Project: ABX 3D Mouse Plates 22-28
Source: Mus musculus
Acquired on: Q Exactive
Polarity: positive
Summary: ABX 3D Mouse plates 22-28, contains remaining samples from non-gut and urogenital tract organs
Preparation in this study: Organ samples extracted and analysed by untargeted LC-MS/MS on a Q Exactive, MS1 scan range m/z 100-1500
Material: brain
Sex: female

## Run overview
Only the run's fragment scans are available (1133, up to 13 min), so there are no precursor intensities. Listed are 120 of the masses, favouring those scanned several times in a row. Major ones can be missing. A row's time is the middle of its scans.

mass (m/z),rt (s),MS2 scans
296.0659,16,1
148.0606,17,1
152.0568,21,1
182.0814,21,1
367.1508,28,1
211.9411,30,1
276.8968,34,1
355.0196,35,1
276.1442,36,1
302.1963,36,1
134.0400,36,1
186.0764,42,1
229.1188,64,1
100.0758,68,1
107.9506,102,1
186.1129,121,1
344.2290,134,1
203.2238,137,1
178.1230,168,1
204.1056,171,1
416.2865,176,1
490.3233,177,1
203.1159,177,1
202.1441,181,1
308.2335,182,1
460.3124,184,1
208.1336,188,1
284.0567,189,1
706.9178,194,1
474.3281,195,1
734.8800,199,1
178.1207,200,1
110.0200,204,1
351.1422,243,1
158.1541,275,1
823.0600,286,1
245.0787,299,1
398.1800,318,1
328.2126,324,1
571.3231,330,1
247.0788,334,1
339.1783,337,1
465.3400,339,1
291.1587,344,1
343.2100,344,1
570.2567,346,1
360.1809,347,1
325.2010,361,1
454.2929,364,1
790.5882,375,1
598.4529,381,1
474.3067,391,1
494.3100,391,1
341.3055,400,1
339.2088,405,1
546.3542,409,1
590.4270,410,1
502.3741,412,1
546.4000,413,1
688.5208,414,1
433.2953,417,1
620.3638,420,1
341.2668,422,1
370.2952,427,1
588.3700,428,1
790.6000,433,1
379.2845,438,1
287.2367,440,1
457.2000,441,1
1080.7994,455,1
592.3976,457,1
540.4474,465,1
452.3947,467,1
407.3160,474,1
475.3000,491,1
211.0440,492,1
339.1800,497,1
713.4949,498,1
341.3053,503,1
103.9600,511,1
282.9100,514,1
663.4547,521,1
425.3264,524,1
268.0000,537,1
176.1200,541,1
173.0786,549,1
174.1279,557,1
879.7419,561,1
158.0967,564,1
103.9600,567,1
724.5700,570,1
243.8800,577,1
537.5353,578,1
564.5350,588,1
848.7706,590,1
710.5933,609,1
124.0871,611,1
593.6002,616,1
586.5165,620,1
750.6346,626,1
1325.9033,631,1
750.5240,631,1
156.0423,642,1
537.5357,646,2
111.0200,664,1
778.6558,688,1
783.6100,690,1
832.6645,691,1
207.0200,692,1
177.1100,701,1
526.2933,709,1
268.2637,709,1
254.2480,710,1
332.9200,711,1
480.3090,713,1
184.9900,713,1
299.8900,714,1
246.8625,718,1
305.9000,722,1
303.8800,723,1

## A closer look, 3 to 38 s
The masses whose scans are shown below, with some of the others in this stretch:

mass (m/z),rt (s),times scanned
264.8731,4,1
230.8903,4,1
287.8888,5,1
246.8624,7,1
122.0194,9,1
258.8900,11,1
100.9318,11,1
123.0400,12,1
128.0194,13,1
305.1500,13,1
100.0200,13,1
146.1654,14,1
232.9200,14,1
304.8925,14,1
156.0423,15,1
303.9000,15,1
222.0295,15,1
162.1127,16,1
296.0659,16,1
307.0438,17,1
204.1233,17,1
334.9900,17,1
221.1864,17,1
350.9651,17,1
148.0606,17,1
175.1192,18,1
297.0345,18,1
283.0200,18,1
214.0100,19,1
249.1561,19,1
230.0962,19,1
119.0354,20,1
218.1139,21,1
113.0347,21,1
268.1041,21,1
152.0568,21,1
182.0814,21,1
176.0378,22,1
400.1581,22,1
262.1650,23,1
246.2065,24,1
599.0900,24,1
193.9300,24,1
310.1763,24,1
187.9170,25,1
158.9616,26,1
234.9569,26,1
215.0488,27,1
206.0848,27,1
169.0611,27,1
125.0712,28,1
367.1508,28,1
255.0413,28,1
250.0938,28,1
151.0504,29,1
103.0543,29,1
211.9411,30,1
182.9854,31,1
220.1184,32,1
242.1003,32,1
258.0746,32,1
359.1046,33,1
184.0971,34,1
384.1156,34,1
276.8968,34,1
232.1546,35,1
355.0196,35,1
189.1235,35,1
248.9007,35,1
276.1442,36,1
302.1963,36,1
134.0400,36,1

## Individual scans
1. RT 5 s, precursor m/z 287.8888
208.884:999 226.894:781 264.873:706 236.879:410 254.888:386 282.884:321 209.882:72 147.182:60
Reads as inorganic or metal-containing ion. Estimated probability 0.80.

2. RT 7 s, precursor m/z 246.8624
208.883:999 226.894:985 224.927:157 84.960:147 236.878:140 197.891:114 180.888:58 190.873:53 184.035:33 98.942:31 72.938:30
Reads as inorganic or metal-containing ion. Estimated probability 0.80.

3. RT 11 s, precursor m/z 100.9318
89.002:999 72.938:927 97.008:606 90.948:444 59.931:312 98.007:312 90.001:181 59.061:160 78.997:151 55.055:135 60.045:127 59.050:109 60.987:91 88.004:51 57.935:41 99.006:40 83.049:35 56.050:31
Reads as iron adduct ion (FeCHO2+). Estimated probability 0.97.

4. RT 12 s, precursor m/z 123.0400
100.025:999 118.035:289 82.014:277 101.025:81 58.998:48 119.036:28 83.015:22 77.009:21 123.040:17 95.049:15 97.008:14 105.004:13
Reads as magnesium adduct ion (MgC4H7N2O+). Estimated probability 0.89.

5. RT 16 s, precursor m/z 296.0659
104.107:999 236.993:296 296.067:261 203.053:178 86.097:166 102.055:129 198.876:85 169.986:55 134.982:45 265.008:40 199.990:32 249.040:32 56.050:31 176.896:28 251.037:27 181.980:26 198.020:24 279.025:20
Likely Glycero-3-phosphocholine, C[N+](C)(C)CCOP(=O)([O-])OCC(O)CO (C8H20NO6P, [M+K]+). Estimated probability 0.81. Likely class: Glycerophospholipids. Another ion of the same compound would help confirm this.
Peaks: 296.067: precursor; 236.993: C5H11KO6P+ (piece *CCOP(=O)([O-])OCC(O)CO); 104.107: C5H14NO+ choline; 102.055: C4H8NO2+; 86.097: C5H12N+

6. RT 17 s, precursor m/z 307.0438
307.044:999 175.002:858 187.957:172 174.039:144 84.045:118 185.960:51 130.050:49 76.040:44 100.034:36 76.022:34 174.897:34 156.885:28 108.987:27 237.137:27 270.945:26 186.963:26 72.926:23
[M+K]+ of C10H12N4O5; best candidate, uncertain: Inosine, O=c1nc[nH]c2c1ncn2C1OC(CO)C(O)C1O. Another ion of the same compound would help confirm this. Estimated probability 0.68.
Peaks: 307.044: precursor; 175.002: C5H4KN4O+; 130.050: C5H8NO3+; 84.045: C4H6NO+; 76.040: C2H6NO2+

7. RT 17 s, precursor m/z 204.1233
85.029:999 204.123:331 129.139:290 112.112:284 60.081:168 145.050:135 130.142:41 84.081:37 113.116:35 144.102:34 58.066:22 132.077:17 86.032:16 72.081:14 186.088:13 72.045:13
[M]+ of C9H18NO4; a weak lead is Acetylcarnitine, CC(=O)OC(CC(=O)O)C[N+](C)(C)C or something close to it. Estimated probability 0.70.
Peaks: 204.123: precursor; 145.050: C6H9O4+; 112.112: C7H14N+; 85.029: C4H5O2+; 60.081: C3H10N+

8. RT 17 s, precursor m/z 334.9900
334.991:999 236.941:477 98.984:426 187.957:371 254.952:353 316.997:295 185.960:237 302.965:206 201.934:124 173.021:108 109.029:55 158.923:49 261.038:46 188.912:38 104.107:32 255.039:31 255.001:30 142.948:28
Reads as inorganic or metal-containing ion. Estimated probability 0.80.

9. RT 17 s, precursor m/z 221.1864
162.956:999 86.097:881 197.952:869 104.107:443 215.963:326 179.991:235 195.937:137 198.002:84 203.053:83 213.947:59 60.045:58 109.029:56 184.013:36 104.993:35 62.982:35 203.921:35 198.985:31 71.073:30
Fragments with one fitting formula: 104.107 C5H14NO+, 86.097 C5H12N+, 60.045 C2H6NO+.

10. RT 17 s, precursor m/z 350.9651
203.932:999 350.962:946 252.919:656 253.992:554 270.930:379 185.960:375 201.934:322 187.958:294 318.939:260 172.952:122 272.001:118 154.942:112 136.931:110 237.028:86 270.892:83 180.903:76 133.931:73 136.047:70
Reads as inorganic or metal-containing ion. Estimated probability 0.80.

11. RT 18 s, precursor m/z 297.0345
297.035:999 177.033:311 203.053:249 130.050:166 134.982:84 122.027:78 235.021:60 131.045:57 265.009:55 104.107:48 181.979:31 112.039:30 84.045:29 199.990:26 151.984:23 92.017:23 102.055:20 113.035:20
Tentative composition C7H15NaO9P+. Another ion of the same compound would help confirm this.

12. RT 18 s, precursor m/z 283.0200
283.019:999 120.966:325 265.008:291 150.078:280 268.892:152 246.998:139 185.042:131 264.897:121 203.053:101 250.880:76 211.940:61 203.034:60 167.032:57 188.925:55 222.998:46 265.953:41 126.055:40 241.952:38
Likely formula C6H13O9P ([M+Na]+, ion C6H13NaO9P+).

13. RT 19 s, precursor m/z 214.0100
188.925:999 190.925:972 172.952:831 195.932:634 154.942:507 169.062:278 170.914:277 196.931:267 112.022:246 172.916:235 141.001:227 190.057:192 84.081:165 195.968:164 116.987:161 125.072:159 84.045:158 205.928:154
Reads as inorganic or metal-containing ion. Estimated probability 0.65.

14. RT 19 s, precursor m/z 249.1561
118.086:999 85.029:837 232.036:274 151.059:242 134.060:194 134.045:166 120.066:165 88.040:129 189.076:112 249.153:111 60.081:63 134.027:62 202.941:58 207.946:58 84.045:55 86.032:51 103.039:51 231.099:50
Fragments with one fitting formula: 120.066 C4H10NO3+, 118.086 C5H12NO2+, 88.040 C3H6NO2+, 85.029 C4H5O2+, 84.045 C4H6NO+, 60.081 C3H10N+. Candidate ion formulas, none certain: C9H21N4O4+, score 0.21.

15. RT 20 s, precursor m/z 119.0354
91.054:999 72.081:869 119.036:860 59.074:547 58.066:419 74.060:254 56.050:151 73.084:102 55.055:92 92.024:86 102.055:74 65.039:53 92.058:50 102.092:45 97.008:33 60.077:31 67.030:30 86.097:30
The ion is C5H3N4+. Another ion of the same compound would help confirm this.

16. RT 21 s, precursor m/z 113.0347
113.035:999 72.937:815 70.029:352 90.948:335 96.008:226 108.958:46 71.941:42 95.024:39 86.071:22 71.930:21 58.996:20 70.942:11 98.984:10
Likely Uracil, O=c1cc[nH]c(=O)[nH]1 (C4H4N2O2, [M+H]+).

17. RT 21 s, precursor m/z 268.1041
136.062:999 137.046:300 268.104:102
Likely Adenosine, Nc1ncnc2c1ncn2C1OC(CO)C(O)C1O (C10H13N5O4, [M+H]+). Estimated probability 0.78. Likely class: Purine nucleosides.
Peaks: 268.104: precursor; 137.046: C5H5N4O+; 136.062: C5H6N5+ protonated adenine
Chance of each structure for C10H13N5O4 [M+H]+: Adenosine, Nc1ncnc2c1ncn2C1OC(CO)C(O)C1O: 0.78; something else: 0.22

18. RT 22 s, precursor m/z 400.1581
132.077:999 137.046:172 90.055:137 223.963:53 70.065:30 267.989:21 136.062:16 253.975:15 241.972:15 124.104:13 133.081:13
Fragments with one fitting formula: 137.046 C5H5N4O+, 90.055 C3H8NO2+.

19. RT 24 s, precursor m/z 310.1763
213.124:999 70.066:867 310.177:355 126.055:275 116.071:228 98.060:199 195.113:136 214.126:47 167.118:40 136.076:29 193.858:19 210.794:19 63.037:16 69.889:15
Likely Pro-Pro-Pro, O=C(O)C1CCCN1C(=O)C1CCCN1C(=O)C1CCCN1 or a close isomer (C15H23N3O4, [M+H]+). Estimated probability 0.79. Likely class: Polypeptides.
Peaks: 310.177: precursor; 213.124: C10H17N2O3+; 195.113: C10H15N2O2+; 126.055: C6H8NO2+; 116.071: C5H10NO2+; 98.060: C5H8NO+; 70.066: C4H8N+

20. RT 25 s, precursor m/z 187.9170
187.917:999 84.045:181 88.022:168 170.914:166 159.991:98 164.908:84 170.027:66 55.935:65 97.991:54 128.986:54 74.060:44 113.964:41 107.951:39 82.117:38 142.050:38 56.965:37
Mass differences fit HPO3 to 107.951.

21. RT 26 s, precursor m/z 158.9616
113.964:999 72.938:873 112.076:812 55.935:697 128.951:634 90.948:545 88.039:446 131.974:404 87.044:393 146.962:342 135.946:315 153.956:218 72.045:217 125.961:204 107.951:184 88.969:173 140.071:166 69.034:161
Reads as salt cluster ion. Estimated probability 0.80.

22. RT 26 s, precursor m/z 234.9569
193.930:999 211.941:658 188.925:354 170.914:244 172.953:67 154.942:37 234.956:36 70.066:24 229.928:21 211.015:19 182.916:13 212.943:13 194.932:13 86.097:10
Reads as inorganic or metal-containing ion. Estimated probability 0.80.

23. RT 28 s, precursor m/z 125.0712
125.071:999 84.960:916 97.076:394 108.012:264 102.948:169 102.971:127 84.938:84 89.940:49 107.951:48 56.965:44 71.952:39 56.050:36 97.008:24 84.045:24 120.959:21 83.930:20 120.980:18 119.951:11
Likely formula C6H8N2O ([M+H]+, ion C6H9N2O+). Some main peaks are unassigned, so the spectrum may be mixed.

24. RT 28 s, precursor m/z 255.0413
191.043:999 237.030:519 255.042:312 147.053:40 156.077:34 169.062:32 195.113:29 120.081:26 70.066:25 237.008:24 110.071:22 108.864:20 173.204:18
Tentative composition C8H12N2NaO4S+. Estimated probability 0.53.
Peaks: 255.042: precursor; 237.030: C8H10N2NaO3S+; 191.043: C7H8N2NaO3+; 147.053: C6H8N2NaO+

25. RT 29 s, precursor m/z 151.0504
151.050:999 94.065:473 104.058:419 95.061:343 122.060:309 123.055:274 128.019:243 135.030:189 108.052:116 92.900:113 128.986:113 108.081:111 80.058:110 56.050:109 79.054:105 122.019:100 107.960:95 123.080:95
Tentative composition C7H7N2O2+.

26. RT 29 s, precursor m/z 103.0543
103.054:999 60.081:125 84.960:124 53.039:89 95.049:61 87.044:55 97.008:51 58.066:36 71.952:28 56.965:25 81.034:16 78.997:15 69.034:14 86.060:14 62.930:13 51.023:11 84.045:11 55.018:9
The ion is C8H7+.

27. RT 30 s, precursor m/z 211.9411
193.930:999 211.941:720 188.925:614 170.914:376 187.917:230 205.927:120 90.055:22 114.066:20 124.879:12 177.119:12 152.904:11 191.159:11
Reads as inorganic or metal-containing ion. Estimated probability 0.80.

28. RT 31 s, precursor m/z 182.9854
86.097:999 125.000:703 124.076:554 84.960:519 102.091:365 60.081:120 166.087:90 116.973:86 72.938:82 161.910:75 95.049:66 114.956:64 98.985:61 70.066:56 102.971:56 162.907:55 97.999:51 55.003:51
Reads as inorganic or metal-containing ion. A better scan would help confirm this. Estimated probability 0.78.

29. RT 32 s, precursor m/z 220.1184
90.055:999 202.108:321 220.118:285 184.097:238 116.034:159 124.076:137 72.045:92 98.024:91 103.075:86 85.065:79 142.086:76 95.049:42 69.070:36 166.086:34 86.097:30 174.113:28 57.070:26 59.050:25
Putatively pantothenic acid (C9H17NO5, [M+H]+): CC(C)(CO)C(O)C(=O)NCCC(=O)O. Class: Organooxygen compounds.
Peaks: 220.118: precursor; 202.108: C9H16NO4+; 184.097: C9H14NO3+; 174.113: C8H16NO3+; 166.086: C9H12NO2+; 142.086: C7H12NO2+; 124.076: C7H10NO+; 116.034: C4H6NO3+ (piece *C(=O)NCCC(=O)O); 103.075: C5H11O2+ (piece *C(O)C(C)(C)CO); 98.024: C4H4NO2+; 95.049: C6H7O+; 90.055: C3H8NO2+; 86.097: C5H12N+; 85.065: C5H9O+; 72.045: C3H6NO+; 69.070: C5H9+; 59.050: C3H7O+; 57.070: C4H9+

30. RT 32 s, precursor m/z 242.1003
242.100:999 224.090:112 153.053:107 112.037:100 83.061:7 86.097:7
Elutes with scan 29, and the two masses fit one molecule, C9H17NO5, as [M+H]+ there and [M+Na]+ here. Likely pantothenic acid, CC(C)(CO)C(O)C(=O)NCCC(=O)O (C9H17NO5, [M+Na]+). Estimated probability 0.85.
Peaks: 242.100: precursor; 224.090: C9H15NNaO4+; 153.053: C6H10NaO3+; 112.037: C3H7NNaO2+; 86.097: C5H12N+
Chance of each structure for C9H17NO5 [M+Na]+: pantothenic acid, CC(C)(CO)C(O)C(=O)NCCC(=O)O: 0.85; something else: 0.15

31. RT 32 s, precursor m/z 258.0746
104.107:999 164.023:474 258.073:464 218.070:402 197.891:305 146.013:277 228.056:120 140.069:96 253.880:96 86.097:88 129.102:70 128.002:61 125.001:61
Elutes with scan 29, and the two masses fit one molecule, C9H17NO5, as [M+H]+ there and [M+K]+ here. From this scan alone: Fragments with one fitting formula: 104.107 C5H14NO+, 86.097 C5H12N+.

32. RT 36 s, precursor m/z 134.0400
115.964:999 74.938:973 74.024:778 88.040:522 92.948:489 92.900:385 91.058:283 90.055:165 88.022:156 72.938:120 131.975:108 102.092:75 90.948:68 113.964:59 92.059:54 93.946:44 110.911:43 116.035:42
Unassigned.

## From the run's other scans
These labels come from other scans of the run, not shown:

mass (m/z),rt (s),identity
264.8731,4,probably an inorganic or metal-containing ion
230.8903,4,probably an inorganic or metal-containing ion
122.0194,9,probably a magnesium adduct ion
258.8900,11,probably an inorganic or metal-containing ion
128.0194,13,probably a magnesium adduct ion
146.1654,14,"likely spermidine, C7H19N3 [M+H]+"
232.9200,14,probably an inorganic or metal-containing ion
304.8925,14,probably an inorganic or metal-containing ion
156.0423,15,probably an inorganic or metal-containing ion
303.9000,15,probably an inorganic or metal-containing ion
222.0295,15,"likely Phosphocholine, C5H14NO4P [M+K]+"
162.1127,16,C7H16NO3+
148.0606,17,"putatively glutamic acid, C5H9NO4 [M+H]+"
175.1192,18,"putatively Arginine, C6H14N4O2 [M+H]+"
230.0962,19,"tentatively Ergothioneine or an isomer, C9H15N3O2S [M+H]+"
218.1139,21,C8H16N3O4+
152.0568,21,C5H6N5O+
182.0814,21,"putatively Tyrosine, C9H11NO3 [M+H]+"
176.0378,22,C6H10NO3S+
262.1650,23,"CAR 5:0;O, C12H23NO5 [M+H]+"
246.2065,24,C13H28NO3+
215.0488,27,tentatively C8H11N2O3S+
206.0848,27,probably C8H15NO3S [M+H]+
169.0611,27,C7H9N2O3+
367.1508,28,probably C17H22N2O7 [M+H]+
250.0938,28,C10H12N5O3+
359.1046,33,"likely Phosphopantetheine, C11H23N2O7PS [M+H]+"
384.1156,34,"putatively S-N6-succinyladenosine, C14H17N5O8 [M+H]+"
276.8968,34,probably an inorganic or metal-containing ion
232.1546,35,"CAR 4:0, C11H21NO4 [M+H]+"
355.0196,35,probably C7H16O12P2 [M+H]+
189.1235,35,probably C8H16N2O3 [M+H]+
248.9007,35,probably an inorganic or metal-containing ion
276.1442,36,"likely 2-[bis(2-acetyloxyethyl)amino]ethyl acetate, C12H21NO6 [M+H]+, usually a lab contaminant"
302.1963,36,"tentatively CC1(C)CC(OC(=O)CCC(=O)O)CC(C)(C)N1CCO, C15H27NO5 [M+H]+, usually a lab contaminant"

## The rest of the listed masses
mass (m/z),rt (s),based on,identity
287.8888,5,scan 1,probably an inorganic or metal-containing ion
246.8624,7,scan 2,probably an inorganic or metal-containing ion
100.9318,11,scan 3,probably an iron adduct ion
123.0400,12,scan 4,probably a magnesium adduct ion
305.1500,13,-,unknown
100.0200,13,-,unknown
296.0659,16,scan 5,"likely Glycero-3-phosphocholine, C8H20NO6P [M+K]+"
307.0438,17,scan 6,"tentatively Inosine, C10H12N4O5 [M+K]+"
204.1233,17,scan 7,"tentatively Acetylcarnitine or an isomer, C9H18NO4 [M]+"
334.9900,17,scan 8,probably an inorganic or metal-containing ion
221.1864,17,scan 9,unknown
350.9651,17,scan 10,probably an inorganic or metal-containing ion
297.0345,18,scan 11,tentatively C7H15NaO9P+
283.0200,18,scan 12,probably C6H13O9P [M+Na]+
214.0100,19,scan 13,probably an inorganic or metal-containing ion
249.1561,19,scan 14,unknown
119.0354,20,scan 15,probably C5H3N4+
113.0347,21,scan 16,"likely Uracil, C4H4N2O2 [M+H]+"
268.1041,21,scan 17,"likely Adenosine, C10H13N5O4 [M+H]+"
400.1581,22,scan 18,unknown
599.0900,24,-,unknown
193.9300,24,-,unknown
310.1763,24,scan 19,"likely Pro-Pro-Pro or an isomer, C15H23N3O4 [M+H]+"
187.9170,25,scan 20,unknown
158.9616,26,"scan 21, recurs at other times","probably a salt cluster ion (perhaps background, or a peak's tail)"
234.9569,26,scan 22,probably an inorganic or metal-containing ion
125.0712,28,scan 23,probably C6H8N2O [M+H]+ (the spectrum may be mixed)
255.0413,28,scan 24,tentatively C8H12N2NaO4S+
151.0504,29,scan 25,tentatively C7H7N2O2+
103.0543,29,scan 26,probably C8H7+
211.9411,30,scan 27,probably an inorganic or metal-containing ion
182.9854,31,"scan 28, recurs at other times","probably an inorganic or metal-containing ion (perhaps background, or a peak's tail)"
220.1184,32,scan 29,"putatively pantothenic acid, C9H17NO5 [M+H]+"
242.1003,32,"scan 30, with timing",probably [M+Na]+ of the molecule that gives 220.1184 (putatively pantothenic acid)
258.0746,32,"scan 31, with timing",probably [M+K]+ of the molecule that gives 220.1184 (putatively pantothenic acid)
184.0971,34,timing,probably [M+H-2H2O]+ of the molecule that gives 220.1184 (putatively pantothenic acid)
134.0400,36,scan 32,unknown

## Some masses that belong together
- At 32 s, 4 masses probably come from one molecule, putatively pantothenic acid (C9H17NO5): 220.1184 [M+H]+, 242.1003 [M+Na]+, 258.0746 [M+K]+ and 184.0971 [M+H-2H2O]+.